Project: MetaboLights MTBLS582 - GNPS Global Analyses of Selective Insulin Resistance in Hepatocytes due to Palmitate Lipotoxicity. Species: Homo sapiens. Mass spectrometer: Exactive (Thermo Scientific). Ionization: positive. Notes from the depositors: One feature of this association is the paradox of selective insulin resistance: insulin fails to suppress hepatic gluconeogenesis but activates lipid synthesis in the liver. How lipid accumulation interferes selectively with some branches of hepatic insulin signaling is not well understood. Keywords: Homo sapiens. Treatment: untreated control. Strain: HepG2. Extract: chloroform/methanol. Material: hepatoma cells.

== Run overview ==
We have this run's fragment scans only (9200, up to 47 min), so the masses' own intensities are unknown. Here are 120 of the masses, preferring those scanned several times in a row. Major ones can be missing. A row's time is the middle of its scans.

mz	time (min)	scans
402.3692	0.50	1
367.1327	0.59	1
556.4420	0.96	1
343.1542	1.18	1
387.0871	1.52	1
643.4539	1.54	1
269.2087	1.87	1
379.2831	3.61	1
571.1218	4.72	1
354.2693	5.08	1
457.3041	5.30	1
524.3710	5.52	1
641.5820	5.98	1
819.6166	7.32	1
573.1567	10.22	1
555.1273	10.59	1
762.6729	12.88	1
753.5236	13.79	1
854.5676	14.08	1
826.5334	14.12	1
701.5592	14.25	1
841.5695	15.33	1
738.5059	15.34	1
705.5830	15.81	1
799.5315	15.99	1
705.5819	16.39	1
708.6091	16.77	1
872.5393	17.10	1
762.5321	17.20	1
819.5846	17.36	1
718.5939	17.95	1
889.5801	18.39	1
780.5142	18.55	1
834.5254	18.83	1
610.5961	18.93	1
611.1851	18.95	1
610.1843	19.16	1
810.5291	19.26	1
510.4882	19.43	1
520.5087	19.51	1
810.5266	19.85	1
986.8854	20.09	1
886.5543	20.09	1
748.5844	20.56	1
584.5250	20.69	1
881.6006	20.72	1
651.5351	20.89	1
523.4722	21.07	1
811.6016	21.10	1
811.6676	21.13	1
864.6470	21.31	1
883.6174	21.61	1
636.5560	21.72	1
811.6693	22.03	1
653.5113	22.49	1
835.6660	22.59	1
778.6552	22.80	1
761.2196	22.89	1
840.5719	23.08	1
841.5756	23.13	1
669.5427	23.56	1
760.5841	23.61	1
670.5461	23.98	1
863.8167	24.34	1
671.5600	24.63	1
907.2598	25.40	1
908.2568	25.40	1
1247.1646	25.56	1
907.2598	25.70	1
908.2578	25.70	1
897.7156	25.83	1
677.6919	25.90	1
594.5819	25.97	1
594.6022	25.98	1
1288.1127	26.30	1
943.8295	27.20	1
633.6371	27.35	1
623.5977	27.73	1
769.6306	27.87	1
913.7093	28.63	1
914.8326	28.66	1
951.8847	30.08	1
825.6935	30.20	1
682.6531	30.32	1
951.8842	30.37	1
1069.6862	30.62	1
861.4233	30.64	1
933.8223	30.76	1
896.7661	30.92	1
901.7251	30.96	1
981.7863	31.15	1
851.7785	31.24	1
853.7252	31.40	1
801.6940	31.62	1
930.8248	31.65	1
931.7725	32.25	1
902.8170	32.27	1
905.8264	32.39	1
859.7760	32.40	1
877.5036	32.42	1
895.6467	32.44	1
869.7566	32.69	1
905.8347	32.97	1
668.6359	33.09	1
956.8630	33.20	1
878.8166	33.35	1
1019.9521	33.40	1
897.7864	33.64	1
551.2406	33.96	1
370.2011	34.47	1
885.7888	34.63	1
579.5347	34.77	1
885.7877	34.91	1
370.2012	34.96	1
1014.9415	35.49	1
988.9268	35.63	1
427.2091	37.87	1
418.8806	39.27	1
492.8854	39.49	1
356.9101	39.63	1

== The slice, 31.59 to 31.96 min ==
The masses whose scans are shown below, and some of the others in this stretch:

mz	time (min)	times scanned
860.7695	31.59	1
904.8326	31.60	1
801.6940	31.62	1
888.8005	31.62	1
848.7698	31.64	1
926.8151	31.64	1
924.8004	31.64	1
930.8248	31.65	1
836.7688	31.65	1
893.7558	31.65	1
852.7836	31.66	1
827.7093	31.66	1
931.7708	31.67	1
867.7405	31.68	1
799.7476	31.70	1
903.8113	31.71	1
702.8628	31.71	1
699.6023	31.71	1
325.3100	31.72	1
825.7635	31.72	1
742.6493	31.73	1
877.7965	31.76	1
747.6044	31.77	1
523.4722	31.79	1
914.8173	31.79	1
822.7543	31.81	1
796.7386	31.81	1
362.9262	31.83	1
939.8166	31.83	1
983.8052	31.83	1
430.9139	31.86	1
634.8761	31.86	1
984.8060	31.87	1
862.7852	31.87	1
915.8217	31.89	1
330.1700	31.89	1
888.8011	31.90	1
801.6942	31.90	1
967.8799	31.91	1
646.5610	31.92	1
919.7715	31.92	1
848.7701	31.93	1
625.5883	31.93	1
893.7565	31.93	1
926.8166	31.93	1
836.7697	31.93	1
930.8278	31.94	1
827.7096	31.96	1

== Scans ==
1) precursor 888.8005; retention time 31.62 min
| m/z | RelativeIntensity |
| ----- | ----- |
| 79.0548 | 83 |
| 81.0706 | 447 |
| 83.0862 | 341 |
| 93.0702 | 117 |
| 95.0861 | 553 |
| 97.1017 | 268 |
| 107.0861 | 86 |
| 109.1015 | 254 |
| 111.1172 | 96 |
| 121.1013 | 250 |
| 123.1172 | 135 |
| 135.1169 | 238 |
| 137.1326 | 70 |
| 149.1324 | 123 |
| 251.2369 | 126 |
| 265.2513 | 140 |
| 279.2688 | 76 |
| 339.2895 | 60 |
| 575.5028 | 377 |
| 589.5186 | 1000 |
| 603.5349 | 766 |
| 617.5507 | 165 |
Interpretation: [M+NH4]+ of TG 53:3, C56H102O6 (rule-based lipid annotation).
Fragment ions:
  m/z 279.2688 C19H35O+
  m/z 149.1324 C11H17+
  m/z 137.1326 C10H17+
  m/z 135.1169 C10H15+
  m/z 123.1172 C9H15+
  m/z 121.1013 C9H13+
  m/z 111.1172 C8H15+
  m/z 109.1015 C8H13+
  m/z 107.0861 C8H11+
  m/z 97.1017 C7H13+
  m/z 95.0861 C7H11+
  m/z 93.0702 C7H9+
  m/z 83.0862 C6H11+
  m/z 81.0706 C6H9+
  m/z 79.0548 C6H7+

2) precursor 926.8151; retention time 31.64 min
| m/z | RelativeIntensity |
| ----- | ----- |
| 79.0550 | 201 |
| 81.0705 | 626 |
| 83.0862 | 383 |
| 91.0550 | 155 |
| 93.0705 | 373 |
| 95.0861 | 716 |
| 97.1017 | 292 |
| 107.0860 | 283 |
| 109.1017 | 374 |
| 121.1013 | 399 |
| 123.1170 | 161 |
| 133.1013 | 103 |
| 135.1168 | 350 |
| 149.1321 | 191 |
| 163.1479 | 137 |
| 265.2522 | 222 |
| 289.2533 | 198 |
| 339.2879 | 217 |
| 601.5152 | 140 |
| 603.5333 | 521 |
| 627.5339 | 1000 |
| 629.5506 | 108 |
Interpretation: [M+NH4]+ of TG 56:5, C59H104O6 (rule-based lipid annotation).
Fragment ions:
  m/z 289.2533 C20H33O+
  m/z 163.1479 C12H19+
  m/z 149.1321 C11H17+
  m/z 135.1168 C10H15+
  m/z 133.1013 C10H13+
  m/z 123.1170 C9H15+
  m/z 121.1013 C9H13+
  m/z 109.1017 C8H13+
  m/z 107.0860 C8H11+
  m/z 97.1017 C7H13+
  m/z 95.0861 C7H11+
  m/z 93.0705 C7H9+
  m/z 91.0550 C7H7+
  m/z 83.0862 C6H11+
  m/z 81.0705 C6H9+
  m/z 79.0550 C6H7+

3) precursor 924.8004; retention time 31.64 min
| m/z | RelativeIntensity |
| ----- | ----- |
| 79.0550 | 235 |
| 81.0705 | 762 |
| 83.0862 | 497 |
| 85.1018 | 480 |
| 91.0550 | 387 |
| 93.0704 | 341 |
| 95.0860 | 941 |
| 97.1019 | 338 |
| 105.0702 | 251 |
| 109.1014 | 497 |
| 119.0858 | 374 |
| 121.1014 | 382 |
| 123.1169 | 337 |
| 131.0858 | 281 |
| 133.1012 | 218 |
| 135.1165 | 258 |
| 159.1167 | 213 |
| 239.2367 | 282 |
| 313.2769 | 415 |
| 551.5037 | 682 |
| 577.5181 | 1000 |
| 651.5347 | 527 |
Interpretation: Composition C59H106NO6+; not identified further. (p = 0.99). Class: Glycerolipids.
Fragment ions:
  m/z 313.2769 C22H35N+•
  m/z 159.1167 C12H15+
  m/z 135.1165 C10H15+
  m/z 133.1012 C10H13+
  m/z 131.0858 C10H11+
  m/z 123.1169 C9H15+
  m/z 121.1014 C9H13+
  m/z 119.0858 C9H11+
  m/z 109.1014 C8H13+
  m/z 105.0702 C8H9+
  m/z 97.1019 C7H13+
  m/z 95.0860 C7H11+
  m/z 93.0704 C7H9+
  m/z 91.0550 C7H7+
  m/z 85.1018 C6H13+
  m/z 83.0862 C6H11+
  m/z 81.0705 C6H9+
  m/z 79.0550 C6H7+

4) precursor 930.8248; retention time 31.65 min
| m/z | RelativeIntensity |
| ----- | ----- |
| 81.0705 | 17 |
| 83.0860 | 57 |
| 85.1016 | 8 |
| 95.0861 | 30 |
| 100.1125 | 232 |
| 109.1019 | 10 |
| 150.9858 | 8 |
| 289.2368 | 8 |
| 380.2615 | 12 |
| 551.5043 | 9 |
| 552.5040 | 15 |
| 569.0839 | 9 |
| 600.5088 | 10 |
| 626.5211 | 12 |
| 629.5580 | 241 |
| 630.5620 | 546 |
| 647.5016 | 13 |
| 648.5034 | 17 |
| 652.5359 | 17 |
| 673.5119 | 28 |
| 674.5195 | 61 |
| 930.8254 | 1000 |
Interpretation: By mass alone: 100.1125 C6H14N+, 95.0861 C7H11+, 83.0860 C6H11+.

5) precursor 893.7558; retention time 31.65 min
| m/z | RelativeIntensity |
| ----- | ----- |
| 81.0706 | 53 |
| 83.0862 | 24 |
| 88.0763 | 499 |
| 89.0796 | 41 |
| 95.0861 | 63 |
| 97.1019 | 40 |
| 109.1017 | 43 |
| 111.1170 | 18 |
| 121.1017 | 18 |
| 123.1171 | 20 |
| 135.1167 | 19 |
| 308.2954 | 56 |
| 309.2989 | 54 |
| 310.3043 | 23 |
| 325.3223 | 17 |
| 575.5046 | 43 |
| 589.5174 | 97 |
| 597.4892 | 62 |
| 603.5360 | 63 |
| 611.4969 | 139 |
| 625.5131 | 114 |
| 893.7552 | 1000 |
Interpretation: Appears at about the same time as scan 1, and the two masses fit one molecule, C56H102O6, as [M+NH4]+ there and [M+Na]+ here. So this ion is probably C56H102NaO6+.

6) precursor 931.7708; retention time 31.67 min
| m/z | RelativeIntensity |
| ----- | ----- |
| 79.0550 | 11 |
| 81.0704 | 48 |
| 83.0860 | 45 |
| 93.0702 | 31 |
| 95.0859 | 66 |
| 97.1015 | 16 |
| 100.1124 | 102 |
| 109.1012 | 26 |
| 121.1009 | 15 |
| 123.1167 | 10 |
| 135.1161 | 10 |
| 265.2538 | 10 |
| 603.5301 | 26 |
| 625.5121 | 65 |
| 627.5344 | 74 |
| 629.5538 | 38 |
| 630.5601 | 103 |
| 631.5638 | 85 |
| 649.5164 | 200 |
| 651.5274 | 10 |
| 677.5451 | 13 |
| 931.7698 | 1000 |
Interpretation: Appears at about the same time as scan 2, and the two masses fit one molecule, C59H104O6, as [M+NH4]+ there and [M+Na]+ here. Without that clue: By mass alone: 109.1012 C8H13+, 100.1124 C6H14N+, 97.1015 C7H13+, 95.0859 C7H11+, 93.0702 C7H9+, 83.0860 C6H11+, 81.0704 C6H9+, 79.0550 C6H7+.

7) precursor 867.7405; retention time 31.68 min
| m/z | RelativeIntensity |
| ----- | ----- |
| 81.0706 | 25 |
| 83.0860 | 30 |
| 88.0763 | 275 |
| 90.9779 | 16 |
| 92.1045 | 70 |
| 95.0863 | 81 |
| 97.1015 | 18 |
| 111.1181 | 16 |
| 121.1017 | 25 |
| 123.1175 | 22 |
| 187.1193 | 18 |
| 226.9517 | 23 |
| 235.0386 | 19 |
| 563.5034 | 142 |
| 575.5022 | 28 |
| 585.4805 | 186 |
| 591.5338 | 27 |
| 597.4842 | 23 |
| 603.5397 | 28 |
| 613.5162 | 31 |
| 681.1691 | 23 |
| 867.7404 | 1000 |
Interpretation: Composition C54H100NaO6+; not identified further. This ion alone may not settle the call.

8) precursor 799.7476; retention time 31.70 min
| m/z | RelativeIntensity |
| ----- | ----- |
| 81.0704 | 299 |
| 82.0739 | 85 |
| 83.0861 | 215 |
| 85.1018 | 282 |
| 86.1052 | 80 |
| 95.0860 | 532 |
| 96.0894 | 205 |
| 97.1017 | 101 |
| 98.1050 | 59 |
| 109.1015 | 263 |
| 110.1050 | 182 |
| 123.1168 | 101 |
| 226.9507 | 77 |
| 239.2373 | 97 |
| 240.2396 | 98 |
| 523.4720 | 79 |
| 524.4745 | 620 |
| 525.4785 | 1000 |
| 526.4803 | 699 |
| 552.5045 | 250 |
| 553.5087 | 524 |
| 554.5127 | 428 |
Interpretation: By mass alone: 109.1015 C8H13+, 97.1017 C7H13+, 95.0860 C7H11+, 85.1018 C6H13+, 83.0861 C6H11+, 81.0704 C6H9+.

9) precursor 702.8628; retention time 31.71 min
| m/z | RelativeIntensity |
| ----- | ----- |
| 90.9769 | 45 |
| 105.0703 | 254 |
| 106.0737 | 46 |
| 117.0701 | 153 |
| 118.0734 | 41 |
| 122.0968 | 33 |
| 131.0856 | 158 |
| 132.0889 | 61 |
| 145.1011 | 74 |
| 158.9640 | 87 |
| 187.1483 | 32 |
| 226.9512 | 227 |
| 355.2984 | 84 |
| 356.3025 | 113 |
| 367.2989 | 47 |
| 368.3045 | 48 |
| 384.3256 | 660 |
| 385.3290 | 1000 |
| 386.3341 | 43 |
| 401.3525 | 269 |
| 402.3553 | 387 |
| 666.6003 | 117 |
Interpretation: By mass alone: 131.0856 C10H11+, 117.0701 C9H9+, 105.0703 C8H9+.

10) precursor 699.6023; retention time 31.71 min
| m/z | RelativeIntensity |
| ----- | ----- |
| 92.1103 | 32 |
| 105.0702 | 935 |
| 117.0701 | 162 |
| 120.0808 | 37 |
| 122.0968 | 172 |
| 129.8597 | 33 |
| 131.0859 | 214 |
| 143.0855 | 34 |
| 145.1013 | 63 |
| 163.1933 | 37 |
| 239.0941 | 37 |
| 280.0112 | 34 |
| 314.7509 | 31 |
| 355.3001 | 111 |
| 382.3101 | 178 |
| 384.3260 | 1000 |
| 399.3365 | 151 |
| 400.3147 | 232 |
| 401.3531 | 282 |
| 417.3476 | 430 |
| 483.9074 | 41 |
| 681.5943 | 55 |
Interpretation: Ion formula probably C44H79N2O4+. (p = 0.64).
Candidates for C44H78N2O4 [M+H]+, with the chance of each:
  CCCCCCC(O)CC=CCCCCCCCC(=O)NCc1cccc(CNC(=O)CCCCCCCCCCC(O)CCCCCC)c1 (in silico) 15%
  not listed 85%
Fragment ions:
  m/z 681.5943 C44H77N2O3+ (loss of H2O)
  m/z 401.3531 C26H45N2O+
  m/z 355.3001 C25H39O+
  m/z 145.1013 C11H13+
  m/z 131.0859 C10H11+
  m/z 122.0968 C8H12N+
  m/z 117.0701 C9H9+
  m/z 105.0702 C8H9+

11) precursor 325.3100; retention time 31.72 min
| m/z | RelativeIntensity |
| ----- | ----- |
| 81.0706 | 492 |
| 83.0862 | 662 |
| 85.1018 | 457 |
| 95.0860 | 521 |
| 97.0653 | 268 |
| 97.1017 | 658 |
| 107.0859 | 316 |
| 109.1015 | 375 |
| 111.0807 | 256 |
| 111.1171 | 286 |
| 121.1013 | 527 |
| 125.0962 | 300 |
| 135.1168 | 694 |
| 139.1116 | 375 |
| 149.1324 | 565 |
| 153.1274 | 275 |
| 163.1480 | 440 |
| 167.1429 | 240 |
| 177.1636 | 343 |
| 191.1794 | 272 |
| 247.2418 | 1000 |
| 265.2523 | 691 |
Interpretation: By mass alone: 125.0962 C8H13O+, 121.1013 C9H13+, 111.1171 C8H15+, 111.0807 C7H11O+, 109.1015 C8H13+, 107.0859 C8H11+, 97.1017 C7H13+, 97.0653 C6H9O+, 95.0860 C7H11+, 85.1018 C6H13+, 83.0862 C6H11+, 81.0706 C6H9+.

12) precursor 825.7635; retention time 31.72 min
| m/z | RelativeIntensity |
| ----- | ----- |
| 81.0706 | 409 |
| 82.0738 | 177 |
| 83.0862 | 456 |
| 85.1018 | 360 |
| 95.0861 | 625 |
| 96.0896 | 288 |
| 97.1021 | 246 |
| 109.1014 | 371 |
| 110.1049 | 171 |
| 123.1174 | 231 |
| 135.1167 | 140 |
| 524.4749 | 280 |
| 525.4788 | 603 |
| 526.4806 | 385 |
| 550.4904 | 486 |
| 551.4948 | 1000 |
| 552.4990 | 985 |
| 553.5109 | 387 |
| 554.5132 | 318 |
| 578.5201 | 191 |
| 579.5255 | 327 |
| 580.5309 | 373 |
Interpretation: By mass alone: 123.1174 C9H15+, 109.1014 C8H13+, 97.1021 C7H13+, 95.0861 C7H11+, 85.1018 C6H13+, 83.0862 C6H11+, 81.0706 C6H9+.

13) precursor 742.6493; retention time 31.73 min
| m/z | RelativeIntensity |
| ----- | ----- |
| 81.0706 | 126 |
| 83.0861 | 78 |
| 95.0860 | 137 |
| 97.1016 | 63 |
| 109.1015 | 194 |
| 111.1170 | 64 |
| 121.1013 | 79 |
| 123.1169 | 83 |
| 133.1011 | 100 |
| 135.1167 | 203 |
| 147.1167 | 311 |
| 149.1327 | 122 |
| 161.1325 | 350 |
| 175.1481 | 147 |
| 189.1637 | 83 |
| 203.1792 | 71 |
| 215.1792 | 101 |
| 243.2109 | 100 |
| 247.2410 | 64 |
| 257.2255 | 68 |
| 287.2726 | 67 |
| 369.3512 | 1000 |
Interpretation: Fragments are those of a cholesteryl ester. Mass fits CE 24:6, C51H80O2, as [M+NH4]+. Double-bond position and branching are not determined.
Fragment ions:
  m/z 243.2109 C18H27+
  m/z 189.1637 C14H21+
  m/z 175.1481 C13H19+
  m/z 161.1325 C12H17+
  m/z 149.1327 C11H17+
  m/z 147.1167 C11H15+
  m/z 135.1167 C10H15+
  m/z 133.1011 C10H13+
  m/z 123.1169 C9H15+
  m/z 121.1013 C9H13+
  m/z 111.1170 C8H15+
  m/z 109.1015 C8H13+
  m/z 97.1016 C7H13+
  m/z 95.0860 C7H11+
  m/z 83.0861 C6H11+
  m/z 81.0706 C6H9+

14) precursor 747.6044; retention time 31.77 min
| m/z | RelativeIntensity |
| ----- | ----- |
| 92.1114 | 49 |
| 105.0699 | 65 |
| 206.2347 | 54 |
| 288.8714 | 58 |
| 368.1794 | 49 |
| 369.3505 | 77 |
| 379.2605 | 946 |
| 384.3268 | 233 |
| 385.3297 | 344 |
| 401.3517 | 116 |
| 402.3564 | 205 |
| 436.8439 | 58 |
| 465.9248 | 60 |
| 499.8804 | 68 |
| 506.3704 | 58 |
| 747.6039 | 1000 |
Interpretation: Appears at about the same time as scan 13, and the two masses fit one molecule, C51H80O2, as [M+NH4]+ there and [M+Na]+ here. So this ion is probably C51H80NaO2+.

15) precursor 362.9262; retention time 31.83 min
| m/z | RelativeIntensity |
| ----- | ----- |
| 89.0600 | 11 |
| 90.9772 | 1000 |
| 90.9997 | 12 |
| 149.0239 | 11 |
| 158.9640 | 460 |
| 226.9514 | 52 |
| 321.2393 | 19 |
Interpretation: Likely salt cluster ion. (p = 0.94)

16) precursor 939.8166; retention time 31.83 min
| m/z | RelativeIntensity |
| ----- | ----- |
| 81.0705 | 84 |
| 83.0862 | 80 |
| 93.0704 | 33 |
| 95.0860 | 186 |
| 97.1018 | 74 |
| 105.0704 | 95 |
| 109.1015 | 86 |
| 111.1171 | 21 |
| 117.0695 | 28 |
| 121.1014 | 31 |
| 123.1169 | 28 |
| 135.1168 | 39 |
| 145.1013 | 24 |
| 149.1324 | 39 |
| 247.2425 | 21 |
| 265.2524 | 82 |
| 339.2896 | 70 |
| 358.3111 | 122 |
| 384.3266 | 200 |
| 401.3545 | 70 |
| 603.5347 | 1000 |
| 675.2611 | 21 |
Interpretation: By mass alone: 109.1015 C8H13+, 105.0704 C8H9+, 97.1018 C7H13+, 95.0860 C7H11+, 83.0862 C6H11+, 81.0705 C6H9+.

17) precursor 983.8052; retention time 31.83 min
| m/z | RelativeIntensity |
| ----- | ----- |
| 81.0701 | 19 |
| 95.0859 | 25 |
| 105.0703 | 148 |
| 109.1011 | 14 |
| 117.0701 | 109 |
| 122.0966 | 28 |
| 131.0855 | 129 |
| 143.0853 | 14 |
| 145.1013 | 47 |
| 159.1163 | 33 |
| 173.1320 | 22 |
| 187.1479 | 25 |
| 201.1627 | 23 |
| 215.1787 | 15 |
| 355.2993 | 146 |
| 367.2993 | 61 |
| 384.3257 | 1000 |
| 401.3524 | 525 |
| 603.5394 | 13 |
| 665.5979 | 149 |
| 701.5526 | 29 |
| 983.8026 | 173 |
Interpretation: Ion formula probably C63H108NaO6+.
Fragment ions:
  m/z 983.8026 precursor
  m/z 367.2993 C24H40NaO+
  m/z 355.2993 C23H40NaO+
  m/z 145.1013 C11H13+
  m/z 131.0855 C10H11+
  m/z 117.0701 C9H9+
  m/z 105.0703 C8H9+

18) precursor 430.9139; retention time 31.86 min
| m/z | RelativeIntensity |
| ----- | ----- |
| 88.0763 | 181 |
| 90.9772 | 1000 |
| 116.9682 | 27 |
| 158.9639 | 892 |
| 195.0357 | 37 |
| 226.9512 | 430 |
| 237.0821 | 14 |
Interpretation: Likely salt cluster ion. (p = 0.84)

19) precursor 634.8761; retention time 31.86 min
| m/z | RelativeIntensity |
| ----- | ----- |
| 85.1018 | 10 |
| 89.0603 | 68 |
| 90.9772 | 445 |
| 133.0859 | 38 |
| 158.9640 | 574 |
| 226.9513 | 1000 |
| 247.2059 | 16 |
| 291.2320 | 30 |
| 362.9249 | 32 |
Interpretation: Likely salt cluster ion. (p = 0.80)

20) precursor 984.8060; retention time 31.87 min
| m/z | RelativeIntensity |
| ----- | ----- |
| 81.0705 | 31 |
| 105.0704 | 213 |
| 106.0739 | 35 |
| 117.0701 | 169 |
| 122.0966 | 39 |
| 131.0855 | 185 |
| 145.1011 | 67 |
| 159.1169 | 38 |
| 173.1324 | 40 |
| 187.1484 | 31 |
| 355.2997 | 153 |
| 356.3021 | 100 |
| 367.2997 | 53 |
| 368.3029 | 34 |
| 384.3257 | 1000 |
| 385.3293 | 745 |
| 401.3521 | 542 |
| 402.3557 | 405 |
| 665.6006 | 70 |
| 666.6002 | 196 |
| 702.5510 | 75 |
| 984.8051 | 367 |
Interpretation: By mass alone: 117.0701 C9H9+, 105.0704 C8H9+.

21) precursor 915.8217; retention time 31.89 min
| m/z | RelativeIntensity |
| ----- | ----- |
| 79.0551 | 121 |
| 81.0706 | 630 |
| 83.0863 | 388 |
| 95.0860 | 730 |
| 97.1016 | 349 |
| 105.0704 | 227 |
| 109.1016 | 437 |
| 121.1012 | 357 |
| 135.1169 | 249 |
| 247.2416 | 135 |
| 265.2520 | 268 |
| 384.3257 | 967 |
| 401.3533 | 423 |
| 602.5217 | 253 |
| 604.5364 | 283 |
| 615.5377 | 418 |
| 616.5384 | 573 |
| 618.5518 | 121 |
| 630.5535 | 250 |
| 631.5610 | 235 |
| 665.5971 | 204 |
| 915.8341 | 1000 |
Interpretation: Composition C58H108NO6+; not identified further. (p = 0.96) Class: Glycerolipids. What was isolated is the M+1 isotope of that ion.

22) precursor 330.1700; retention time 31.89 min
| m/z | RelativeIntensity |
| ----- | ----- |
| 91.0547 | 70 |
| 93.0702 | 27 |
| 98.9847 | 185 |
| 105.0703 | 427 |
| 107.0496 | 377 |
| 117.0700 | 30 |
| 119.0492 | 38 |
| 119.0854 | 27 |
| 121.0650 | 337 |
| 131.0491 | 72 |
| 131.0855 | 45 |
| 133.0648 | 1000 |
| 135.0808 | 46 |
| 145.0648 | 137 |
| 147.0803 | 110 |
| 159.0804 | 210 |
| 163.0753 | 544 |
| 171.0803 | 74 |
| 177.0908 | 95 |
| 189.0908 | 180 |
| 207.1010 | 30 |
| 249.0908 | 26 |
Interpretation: Tentatively c1cc(OCC2CO2)ccc1Cc1ccc(OCC2CO2)cc1 or a related isomer (C19H20O4, [M+NH4]+). (p = 0.57). Class: Benzene and substituted derivatives.
Candidates for C19H20O4 [M+NH4]+, with the chance of each:
  c1cc(OCC2CO2)ccc1Cc1ccc(OCC2CO2)cc1 18%
  c1ccc(OCC2CO2)c(Cc2ccccc2OCC2CO2)c1 12%
  c1ccc(OCC2CO2)c(Cc2ccc(OCC3CO3)cc2)c1 7%
  not listed 63%
Fragment ions:
  m/z 189.0908 C12H13O2+
  m/z 177.0908 C11H13O2+
  m/z 171.0803 C12H11O+
  m/z 163.0753 C10H11O2+
  m/z 159.0804 C11H11O+
  m/z 147.0803 C10H11O+
  m/z 145.0648 C10H9O+
  m/z 135.0808 C9H11O+
  m/z 133.0648 C9H9O+
  m/z 131.0855 C10H11+
  m/z 131.0491 C9H7O+
  m/z 121.0650 C8H9O+
  m/z 107.0496 C7H7O+
  m/z 105.0703 C8H9+
  m/z 91.0547 C7H7+

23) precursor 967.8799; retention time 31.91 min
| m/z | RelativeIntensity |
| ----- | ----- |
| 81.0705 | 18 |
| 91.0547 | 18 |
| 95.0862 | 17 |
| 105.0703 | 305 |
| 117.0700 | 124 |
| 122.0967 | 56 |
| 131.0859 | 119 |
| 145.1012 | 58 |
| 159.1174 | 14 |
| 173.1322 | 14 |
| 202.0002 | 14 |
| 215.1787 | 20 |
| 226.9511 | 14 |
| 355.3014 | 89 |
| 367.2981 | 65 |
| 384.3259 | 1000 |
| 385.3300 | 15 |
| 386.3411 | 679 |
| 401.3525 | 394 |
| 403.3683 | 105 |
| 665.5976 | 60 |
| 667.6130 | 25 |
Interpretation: By mass alone: 131.0859 C10H11+, 122.0967 C8H12N+, 117.0700 C9H9+, 105.0703 C8H9+.

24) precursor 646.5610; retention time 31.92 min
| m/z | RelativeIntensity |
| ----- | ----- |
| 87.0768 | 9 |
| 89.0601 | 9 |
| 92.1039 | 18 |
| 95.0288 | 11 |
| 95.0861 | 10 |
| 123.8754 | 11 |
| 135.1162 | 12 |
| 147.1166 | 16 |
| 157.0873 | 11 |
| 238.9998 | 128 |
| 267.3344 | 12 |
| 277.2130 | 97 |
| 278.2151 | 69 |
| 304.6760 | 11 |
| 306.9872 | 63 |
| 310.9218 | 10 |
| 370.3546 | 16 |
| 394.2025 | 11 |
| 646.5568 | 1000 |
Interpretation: By mass alone: 95.0861 C7H11+, 89.0601 C4H9O2+.

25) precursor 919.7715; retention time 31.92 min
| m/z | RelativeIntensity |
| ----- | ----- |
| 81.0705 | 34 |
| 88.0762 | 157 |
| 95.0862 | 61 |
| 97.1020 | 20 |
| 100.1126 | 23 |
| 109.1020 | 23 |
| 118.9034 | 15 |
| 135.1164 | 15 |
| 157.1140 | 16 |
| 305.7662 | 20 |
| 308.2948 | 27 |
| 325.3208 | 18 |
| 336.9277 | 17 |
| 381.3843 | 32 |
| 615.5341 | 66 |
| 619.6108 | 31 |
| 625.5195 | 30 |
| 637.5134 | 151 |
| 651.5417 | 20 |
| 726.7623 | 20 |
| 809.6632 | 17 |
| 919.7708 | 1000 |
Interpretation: Composition C58H104NaO6+; not identified further. This ion alone may not settle the call.

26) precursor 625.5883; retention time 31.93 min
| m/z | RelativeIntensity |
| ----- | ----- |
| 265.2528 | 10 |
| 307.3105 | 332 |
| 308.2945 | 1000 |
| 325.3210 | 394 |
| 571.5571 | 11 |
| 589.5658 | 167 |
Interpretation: Composition C38H77N2O4+; not identified further.

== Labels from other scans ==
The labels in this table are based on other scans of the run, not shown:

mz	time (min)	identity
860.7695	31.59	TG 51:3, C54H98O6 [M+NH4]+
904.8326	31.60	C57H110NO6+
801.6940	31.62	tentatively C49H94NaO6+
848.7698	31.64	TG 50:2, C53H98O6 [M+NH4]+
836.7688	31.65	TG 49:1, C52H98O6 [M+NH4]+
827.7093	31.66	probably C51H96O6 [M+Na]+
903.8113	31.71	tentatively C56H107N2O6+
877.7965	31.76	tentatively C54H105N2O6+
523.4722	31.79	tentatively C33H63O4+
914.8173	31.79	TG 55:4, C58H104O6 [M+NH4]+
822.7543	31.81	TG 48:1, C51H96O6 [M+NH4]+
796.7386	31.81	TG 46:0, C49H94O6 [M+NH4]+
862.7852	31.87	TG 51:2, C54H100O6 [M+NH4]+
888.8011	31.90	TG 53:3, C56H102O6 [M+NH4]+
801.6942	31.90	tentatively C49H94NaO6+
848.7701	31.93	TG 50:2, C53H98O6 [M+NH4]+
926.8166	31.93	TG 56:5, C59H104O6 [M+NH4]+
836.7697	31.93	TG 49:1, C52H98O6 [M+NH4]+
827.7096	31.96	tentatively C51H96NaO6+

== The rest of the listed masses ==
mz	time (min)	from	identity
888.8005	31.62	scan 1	TG 53:3, C56H102O6 [M+NH4]+
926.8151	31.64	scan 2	TG 56:5, C59H104O6 [M+NH4]+
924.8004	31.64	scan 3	C59H106NO6+
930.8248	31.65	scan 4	unassigned
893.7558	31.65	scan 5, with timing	probably [M+Na]+ of the molecule that gives 888.8005 (TG 53:3)
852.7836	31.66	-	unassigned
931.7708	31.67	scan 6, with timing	probably [M+Na]+ of the molecule that gives 926.8151 (TG 56:5)
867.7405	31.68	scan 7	probably C54H100NaO6+
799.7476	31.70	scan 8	unassigned
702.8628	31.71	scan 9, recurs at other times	unassigned (perhaps background, or a peak's tail)
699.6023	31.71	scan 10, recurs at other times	tentatively C44H79N2O4+ (perhaps background, or a peak's tail)
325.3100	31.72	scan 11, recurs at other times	unassigned (perhaps background, or a peak's tail)
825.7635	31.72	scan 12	unassigned
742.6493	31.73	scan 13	CE 24:6, C51H80O2 [M+NH4]+
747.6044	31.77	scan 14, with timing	probably [M+Na]+ of the molecule that gives 742.6493 (CE 24:6)
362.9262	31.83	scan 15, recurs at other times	probably a salt cluster ion (perhaps background, or a peak's tail)
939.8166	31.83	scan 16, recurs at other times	unassigned (perhaps background, or a peak's tail)
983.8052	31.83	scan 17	tentatively C63H108NaO6+
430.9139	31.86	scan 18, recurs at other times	probably a salt cluster ion (perhaps background, or a peak's tail)
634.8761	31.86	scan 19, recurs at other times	probably a salt cluster ion (perhaps background, or a peak's tail)
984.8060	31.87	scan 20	unassigned
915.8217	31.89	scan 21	perhaps an isotope peak of C58H108NO6+
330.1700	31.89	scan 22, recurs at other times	tentatively c1cc(OCC2CO2)ccc1Cc1ccc(OCC2CO2)cc1 or an isomer, C19H20O4 [M+NH4]+, usually a lab contaminant (perhaps background, or a peak's tail)
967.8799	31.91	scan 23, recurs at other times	unassigned (perhaps background, or a peak's tail)
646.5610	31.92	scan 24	unassigned
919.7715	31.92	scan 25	probably C58H104NaO6+
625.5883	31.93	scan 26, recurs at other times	probably C38H77N2O4+ (perhaps background, or a peak's tail)
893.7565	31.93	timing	probably [M+Na]+ of the molecule that gives 888.8011 (TG 53:3)
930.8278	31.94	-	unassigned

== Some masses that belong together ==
- At 31.62 min, 2 masses probably come from one molecule, TG 53:3 (C56H102O6): 888.8005 [M+NH4]+ and 893.7558 [M+Na]+.
- At 31.64 min, 2 masses probably come from one molecule, TG 56:5 (C59H104O6): 926.8151 [M+NH4]+ and 931.7708 [M+Na]+.
- At 31.73 min, 2 masses probably come from one molecule, CE 24:6 (C51H80O2): 742.6493 [M+NH4]+ and 747.6044 [M+Na]+.
- At 31.90 min, 2 masses probably come from one molecule, TG 53:3 (C56H102O6): 888.8011 [M+NH4]+ and 893.7565 [M+Na]+.